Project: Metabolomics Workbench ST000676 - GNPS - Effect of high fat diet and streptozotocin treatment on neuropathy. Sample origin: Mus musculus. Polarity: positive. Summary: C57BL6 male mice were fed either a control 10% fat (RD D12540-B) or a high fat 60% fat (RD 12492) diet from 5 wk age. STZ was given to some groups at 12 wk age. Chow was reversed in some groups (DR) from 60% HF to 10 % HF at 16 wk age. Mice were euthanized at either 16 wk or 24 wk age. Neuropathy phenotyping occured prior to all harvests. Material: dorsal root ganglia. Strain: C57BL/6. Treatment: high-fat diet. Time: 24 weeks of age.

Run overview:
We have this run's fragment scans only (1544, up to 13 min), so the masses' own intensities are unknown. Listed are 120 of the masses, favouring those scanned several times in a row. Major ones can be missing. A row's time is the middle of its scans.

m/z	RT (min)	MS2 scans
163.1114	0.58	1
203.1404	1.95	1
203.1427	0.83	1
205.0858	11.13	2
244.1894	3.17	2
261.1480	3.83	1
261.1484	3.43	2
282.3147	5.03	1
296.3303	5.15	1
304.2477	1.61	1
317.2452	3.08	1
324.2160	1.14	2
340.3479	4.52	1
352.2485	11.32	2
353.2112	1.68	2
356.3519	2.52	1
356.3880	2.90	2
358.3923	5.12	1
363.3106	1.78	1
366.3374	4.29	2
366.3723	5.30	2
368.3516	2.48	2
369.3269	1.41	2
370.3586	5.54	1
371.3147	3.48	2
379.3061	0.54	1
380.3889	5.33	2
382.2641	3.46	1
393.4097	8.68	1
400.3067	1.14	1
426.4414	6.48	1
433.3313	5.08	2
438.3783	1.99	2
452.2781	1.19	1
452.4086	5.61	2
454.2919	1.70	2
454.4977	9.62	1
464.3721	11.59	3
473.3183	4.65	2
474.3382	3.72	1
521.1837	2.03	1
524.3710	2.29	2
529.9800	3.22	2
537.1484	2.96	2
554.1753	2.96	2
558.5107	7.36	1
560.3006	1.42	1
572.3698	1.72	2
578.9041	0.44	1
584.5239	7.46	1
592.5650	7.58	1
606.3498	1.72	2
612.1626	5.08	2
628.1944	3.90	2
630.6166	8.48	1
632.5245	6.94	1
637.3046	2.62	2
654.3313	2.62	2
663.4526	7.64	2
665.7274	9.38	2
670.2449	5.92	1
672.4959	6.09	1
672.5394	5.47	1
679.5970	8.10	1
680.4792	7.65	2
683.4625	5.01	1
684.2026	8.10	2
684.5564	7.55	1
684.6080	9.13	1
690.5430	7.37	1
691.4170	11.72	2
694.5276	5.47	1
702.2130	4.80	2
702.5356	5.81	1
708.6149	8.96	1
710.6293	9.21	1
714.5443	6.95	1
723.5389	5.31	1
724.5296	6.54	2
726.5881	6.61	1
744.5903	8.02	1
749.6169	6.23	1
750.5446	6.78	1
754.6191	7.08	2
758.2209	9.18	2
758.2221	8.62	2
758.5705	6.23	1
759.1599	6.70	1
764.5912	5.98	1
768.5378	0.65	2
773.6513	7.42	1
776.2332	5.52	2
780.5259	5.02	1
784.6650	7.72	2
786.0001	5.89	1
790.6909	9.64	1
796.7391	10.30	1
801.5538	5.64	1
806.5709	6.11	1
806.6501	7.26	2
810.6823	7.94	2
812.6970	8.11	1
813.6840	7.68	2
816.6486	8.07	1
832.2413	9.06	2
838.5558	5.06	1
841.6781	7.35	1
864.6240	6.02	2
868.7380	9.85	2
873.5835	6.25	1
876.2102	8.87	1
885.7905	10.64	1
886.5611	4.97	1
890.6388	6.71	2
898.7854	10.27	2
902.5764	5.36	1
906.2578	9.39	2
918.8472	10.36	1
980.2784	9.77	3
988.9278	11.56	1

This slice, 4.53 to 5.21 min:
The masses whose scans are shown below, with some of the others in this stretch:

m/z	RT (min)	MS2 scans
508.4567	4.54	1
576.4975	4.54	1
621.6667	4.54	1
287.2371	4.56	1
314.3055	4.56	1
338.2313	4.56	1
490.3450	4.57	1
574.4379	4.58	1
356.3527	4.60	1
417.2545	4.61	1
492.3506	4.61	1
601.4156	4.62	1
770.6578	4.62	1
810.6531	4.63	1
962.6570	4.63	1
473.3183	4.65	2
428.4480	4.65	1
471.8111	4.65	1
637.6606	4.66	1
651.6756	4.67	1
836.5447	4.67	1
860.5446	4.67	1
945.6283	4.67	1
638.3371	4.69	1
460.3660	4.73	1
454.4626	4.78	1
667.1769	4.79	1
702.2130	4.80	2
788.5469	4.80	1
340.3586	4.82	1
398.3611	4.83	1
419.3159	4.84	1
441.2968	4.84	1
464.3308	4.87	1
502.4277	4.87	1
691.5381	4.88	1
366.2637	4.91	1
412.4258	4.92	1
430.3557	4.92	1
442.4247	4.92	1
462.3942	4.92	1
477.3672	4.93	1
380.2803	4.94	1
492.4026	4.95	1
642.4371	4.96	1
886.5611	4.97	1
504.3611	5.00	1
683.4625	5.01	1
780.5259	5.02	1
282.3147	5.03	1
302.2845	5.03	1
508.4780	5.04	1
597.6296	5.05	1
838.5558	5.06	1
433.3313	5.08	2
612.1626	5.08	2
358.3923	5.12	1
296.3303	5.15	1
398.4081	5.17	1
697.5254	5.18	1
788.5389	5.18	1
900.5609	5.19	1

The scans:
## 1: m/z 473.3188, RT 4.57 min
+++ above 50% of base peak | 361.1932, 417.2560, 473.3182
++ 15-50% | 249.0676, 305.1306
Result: Best ion formula, uncertain: C29H46O3P+. Likely class: Benzene and substituted derivatives.
Peaks: 473.3182 C29H46O3P+ precursor; 417.2560 C25H38O3P+ loss of C4H8; 361.1932 C21H30O3P+ loss of C8H16; 305.1306 C17H22O3P+ loss of C12H24; 249.0676 C13H14O3P+

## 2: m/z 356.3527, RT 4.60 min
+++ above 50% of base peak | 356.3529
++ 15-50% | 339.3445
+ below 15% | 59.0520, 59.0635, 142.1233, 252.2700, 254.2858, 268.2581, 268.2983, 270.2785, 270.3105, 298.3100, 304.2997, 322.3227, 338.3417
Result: Best ion formula, uncertain: C22H46NO2+.
Peaks: 356.3529 C22H46NO2+ precursor; 338.3417 C22H44NO+ loss of H2O; 304.2997 C21H38N+; 298.3100 C19H40NO+ loss of C3H6O; 270.2785 C17H36NO+ loss of C5H10O; 268.2983 C18H38N+ loss of C4H8O2; 254.2858 C17H36N+ loss of C5H10O2; 252.2700 C17H34N+ loss of C5H12O2; 142.1233 C8H16NO+

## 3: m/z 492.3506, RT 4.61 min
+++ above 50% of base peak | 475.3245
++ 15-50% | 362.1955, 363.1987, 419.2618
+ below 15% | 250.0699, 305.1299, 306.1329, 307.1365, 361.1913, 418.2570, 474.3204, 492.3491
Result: Best ion formula, uncertain: C29H49NO3P+. The selected precursor is its M+2 isotope peak.

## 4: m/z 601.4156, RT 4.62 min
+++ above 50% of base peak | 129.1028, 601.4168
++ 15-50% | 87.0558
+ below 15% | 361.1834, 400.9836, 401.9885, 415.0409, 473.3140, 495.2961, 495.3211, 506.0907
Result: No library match. Formula: undetermined. Low-mass fragments fit 129.1028 C6H13N2O+, 87.0558 C3H7N2O+.

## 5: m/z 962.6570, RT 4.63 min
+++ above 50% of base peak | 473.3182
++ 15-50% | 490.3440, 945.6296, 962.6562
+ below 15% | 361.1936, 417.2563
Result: Best ion formula, uncertain: C58H94NO6P2+. This ion alone may not settle the call.
Peaks: 962.6562 C58H94NO6P2+ precursor; 945.6296 C58H91O6P2+ loss of NH3

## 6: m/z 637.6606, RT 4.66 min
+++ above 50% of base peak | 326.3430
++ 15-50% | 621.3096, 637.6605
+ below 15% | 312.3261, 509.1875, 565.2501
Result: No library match. Ranked ion formulas (unconfirmed): C41H85N2O2+, score 0.17.

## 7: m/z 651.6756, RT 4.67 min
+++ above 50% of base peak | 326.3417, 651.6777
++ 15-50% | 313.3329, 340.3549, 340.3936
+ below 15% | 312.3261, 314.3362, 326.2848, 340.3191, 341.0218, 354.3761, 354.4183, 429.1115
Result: Best ion formula, uncertain: C42H87N2O2+.
Peaks: 651.6777 C42H87N2O2+ precursor; 340.3936 C23H50N+; 340.3191 C21H42NO2+; 326.3417 C21H44NO+; 312.3261 C20H42NO+

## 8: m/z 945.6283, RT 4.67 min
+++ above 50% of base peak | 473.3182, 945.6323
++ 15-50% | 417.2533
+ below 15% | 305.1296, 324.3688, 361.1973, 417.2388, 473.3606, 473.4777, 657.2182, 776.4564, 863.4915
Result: Best ion formula, uncertain: C58H91O6P2+.
Peaks: 945.6323 C58H91O6P2+ precursor; 361.1973 C28H25+

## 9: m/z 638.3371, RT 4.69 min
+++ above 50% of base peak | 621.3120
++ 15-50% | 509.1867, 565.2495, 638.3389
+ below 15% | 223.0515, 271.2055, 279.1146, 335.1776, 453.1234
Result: Best ion formula, uncertain: C33H54NO7P2+.
Possible structures for C33H50O7P2 [M+NH4]+ (probability): CC(C)(C)c1ccc(OP2OCC3(CO2)COP(=O)(Oc2ccc(C(C)(C)C)cc2C(C)(C)C)OC3)c(C(C)(C)C)c1 39%; something else 61%
Peaks: 638.3389 C33H54NO7P2+ precursor; 621.3120 C33H51O7P2+ loss of NH3; 565.2495 C29H43O7P2+ loss of C4H11N; 509.1867 C25H35O7P2+ loss of C8H19N; 453.1234 C21H27O7P2+ loss of C12H27N; 279.1146 C15H20O3P+

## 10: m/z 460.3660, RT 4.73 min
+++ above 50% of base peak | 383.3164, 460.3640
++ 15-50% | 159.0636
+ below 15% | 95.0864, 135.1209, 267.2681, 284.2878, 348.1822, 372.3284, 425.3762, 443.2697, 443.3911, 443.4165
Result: Best ion formula, uncertain: C25H50NO6+.
Peaks: 460.3640 C25H50NO6+ precursor; 383.3164 C23H43O4+ loss of C2H7NO2; 267.2681 C18H35O+ loss of C7H15NO5

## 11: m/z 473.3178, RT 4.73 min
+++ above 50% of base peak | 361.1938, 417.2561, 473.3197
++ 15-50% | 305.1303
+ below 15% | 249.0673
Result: Best ion formula, uncertain: C29H46O3P+.
Peaks: 473.3197 C29H46O3P+ precursor; 417.2561 C25H38O3P+ loss of C4H8; 361.1938 C21H30O3P+ loss of C8H16; 305.1303 C17H22O3P+ loss of C12H24; 249.0673 C13H14O3P+

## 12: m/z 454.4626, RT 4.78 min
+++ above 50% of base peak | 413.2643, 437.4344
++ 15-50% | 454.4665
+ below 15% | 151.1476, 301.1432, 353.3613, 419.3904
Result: Best ion formula, uncertain: C29H60NO2+.

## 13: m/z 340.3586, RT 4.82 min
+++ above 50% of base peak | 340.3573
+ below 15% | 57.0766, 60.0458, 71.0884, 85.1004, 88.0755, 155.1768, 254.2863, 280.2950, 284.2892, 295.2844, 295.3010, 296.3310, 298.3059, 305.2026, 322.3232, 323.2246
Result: Best ion formula, uncertain: C22H46NO+. This scan alone may not settle the call.

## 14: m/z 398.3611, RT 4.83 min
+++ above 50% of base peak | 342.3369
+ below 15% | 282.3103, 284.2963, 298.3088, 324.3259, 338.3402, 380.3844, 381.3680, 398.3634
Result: Likely formula C24H47NO3 ([M+H]+, ion C24H48NO3+).
Peaks: 398.3634 C24H48NO3+ precursor; 342.3369 C21H44NO2+ loss of C3H4O; 338.3402 C22H44NO+ loss of C2H4O2; 324.3259 C21H42NO+ loss of C3H6O2; 284.2963 C18H38NO+ loss of C6H10O2

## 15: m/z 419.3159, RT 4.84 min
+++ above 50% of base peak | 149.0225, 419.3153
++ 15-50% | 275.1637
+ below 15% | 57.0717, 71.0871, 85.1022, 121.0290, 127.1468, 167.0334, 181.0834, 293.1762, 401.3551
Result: [M+H]+ of C26H42O4; probably Diisononyl phthalate, CC(C)CCCCCCOC(=O)c1ccccc1C(=O)OCCCCCCC(C)C or a near isomer.
Peaks: 419.3153 C26H43O4+ precursor; 293.1762 C17H25O4+ loss of C9H18; 275.1637 C17H23O3+ loss of C9H20O; 167.0334 C8H7O4+; 149.0225 C8H5O3+; 85.1022 C6H13+

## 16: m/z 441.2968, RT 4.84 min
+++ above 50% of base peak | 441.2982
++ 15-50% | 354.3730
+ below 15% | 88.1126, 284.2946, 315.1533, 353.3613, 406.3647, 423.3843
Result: Comes out with scan 15, and together they fit one molecule, C26H42O4, as [M+H]+ there and [M+Na]+ here. That would make the ion C26H42NaO4+.

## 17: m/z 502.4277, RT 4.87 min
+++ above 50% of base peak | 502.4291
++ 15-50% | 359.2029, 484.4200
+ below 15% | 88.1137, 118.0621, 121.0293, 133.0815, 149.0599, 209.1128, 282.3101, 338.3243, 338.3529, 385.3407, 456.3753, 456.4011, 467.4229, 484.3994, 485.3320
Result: Best ion formula, uncertain: C32H56NO3+. This scan alone may not settle the call.

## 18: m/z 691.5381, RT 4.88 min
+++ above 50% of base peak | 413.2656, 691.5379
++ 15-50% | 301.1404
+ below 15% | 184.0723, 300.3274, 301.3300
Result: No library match. Ranked ion formulas (unconfirmed): C37H76N2O7P+, score 0.20.

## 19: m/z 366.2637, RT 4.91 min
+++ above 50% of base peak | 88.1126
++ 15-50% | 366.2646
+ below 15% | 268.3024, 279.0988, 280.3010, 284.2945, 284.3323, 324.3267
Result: Best ion formula, uncertain: C21H36NO4+. This scan alone may not settle the call.
Peaks: 366.2646 C21H36NO4+ precursor; 88.1126 C5H14N+

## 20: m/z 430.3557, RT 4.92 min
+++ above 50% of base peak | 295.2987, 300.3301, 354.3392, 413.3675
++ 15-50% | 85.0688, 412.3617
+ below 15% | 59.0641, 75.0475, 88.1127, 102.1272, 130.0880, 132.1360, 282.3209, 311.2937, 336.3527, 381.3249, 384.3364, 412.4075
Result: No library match. Formula: undetermined. Low-mass fragments fit 102.1272 C6H16N+, 88.1127 C5H14N+.

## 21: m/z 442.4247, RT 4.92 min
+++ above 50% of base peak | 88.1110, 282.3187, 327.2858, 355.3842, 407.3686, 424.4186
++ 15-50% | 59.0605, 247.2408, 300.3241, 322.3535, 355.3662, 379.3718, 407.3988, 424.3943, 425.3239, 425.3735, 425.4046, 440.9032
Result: Best ion formula, uncertain: C27H56NO3+.

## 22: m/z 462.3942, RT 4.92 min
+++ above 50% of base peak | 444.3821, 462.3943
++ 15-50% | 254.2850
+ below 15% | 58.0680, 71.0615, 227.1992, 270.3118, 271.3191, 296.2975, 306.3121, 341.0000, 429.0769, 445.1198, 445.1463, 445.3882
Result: Likely formula C29H51NO3 ([M+H]+, ion C29H52NO3+).
Peaks: 462.3943 C29H52NO3+ precursor; 444.3821 C29H50NO2+ loss of H2O; 254.2850 C17H36N+; 227.1992 C14H27O2+

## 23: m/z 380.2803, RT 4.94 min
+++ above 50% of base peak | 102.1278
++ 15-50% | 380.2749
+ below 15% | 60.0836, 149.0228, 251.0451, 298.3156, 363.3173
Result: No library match. Ranked ion formulas (unconfirmed): C22H38NO4+, score 0.57. Low-mass fragments fit 102.1278 C6H16N+.

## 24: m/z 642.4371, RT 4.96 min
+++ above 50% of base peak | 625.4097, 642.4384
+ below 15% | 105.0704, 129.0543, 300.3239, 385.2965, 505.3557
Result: Best ion formula, uncertain: C38H60NO7+.
Possible structures for C38H56O7 [M+NH4]+ (probability): CCCCCCCCCCCCCCCC(=O)OCC(O)C1OC(c2ccc(C)cc2)OC2COC(c3ccc(C)cc3)OC21 (in silico) 10%; something else 90%
Peaks: 642.4384 C38H60NO7+ precursor; 625.4097 C38H57O7+ loss of NH3; 385.2965 C22H41O5+; 105.0704 C8H9+

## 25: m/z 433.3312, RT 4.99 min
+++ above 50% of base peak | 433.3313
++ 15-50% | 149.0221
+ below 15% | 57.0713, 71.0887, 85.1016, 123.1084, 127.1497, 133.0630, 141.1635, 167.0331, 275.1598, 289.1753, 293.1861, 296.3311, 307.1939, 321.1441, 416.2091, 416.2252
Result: Ion formula C27H45O4+; adduct and structure open. This scan alone may not settle the call.

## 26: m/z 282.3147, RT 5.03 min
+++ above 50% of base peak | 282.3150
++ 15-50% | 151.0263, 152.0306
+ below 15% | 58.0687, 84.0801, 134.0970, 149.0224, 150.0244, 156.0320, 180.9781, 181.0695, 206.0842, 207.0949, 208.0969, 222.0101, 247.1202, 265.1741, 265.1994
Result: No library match. Formula: undetermined. Low-mass fragments fit 84.0801 C5H10N+.

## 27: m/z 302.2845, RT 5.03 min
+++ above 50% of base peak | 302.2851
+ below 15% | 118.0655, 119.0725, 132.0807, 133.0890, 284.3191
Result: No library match. Ranked ion formulas (unconfirmed): C21H36N+, score 0.86. The first would be C21H35N as [M+H]+. Under C21H36N+: fragment formulas: 132.0807 C9H10N+, 118.0655 C8H8N+.

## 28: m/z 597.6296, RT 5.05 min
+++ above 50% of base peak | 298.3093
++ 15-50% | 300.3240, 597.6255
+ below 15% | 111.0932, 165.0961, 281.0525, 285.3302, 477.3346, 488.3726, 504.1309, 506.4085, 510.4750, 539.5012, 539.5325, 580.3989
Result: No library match. Ranked ion formulas (unconfirmed): C38H81N2O2+, score 0.14.

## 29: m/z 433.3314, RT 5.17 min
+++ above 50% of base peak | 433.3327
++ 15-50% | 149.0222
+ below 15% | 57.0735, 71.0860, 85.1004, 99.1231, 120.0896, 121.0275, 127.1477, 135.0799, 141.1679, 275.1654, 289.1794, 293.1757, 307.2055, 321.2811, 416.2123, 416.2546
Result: Likely formula C27H44O4 ([M+H]+, ion C27H45O4+).
Peaks: 433.3327 C27H45O4+ precursor; 293.1757 C17H25O4+ loss of C10H20; 289.1794 C18H25O3+ loss of C9H20O; 275.1654 C17H23O3+ loss of C10H22O; 149.0222 C8H5O3+; 135.0799 C9H11O+; 127.1477 C9H19+; 121.0275 C7H5O2+; 85.1004 C6H13+; 71.0860 C5H11+

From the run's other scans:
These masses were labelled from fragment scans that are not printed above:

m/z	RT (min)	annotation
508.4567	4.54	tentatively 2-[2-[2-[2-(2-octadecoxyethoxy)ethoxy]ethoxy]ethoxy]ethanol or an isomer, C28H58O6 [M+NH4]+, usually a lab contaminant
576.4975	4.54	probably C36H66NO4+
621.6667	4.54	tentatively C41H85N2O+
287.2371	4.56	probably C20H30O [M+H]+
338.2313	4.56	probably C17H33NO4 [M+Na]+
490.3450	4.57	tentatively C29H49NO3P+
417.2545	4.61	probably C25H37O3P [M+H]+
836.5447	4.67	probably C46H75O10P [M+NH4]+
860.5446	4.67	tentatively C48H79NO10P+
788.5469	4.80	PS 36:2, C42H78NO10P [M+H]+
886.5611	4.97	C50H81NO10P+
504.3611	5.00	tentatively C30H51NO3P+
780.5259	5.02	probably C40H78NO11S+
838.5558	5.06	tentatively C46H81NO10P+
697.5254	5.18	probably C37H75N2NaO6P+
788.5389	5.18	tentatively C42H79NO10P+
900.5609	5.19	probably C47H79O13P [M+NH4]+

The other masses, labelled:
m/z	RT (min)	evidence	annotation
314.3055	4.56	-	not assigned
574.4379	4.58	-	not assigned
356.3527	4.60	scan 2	tentatively C22H46NO2+
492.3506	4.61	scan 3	perhaps an isotope peak of C29H49NO3P+
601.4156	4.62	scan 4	not assigned
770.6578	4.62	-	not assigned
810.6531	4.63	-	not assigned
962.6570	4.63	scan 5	tentatively C58H94NO6P2+
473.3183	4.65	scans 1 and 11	tentatively C29H46O3P+
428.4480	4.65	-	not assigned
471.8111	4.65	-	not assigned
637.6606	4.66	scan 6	not assigned
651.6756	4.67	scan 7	tentatively C42H87N2O2+
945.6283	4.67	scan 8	tentatively C58H91O6P2+
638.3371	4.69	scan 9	tentatively C33H54NO7P2+
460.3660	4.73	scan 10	tentatively C25H50NO6+
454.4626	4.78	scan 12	tentatively C29H60NO2+
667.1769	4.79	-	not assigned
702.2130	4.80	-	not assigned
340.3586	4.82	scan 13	tentatively C22H46NO+
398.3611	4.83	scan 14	probably C24H47NO3 [M+H]+
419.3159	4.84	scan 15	likely Diisononyl phthalate or an isomer, C26H42O4 [M+H]+, usually a lab contaminant
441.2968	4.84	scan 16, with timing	probably [M+Na]+ of the molecule that gives 419.3159 (likely Diisononyl phthalate or an isomer), usually a lab contaminant
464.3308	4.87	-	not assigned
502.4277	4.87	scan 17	tentatively C32H56NO3+
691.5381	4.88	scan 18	not assigned
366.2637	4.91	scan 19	tentatively C21H36NO4+
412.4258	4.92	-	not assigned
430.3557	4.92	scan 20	not assigned
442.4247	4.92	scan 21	tentatively C27H56NO3+
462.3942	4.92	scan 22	probably C29H51NO3 [M+H]+
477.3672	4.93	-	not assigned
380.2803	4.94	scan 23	not assigned
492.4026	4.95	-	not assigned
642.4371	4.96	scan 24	tentatively C38H60NO7+
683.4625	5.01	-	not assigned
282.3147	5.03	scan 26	not assigned
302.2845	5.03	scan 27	not assigned
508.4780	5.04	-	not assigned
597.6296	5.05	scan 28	not assigned
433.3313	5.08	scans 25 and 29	probably C27H44O4 [M+H]+
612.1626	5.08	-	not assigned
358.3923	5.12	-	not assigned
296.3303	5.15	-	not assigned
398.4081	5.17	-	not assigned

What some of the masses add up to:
- At 4.84 min, 2 masses probably come from one molecule, likely Diisononyl phthalate or an isomer (C26H42O4), usually a lab contaminant: 419.3159 [M+H]+ and 441.2968 [M+Na]+.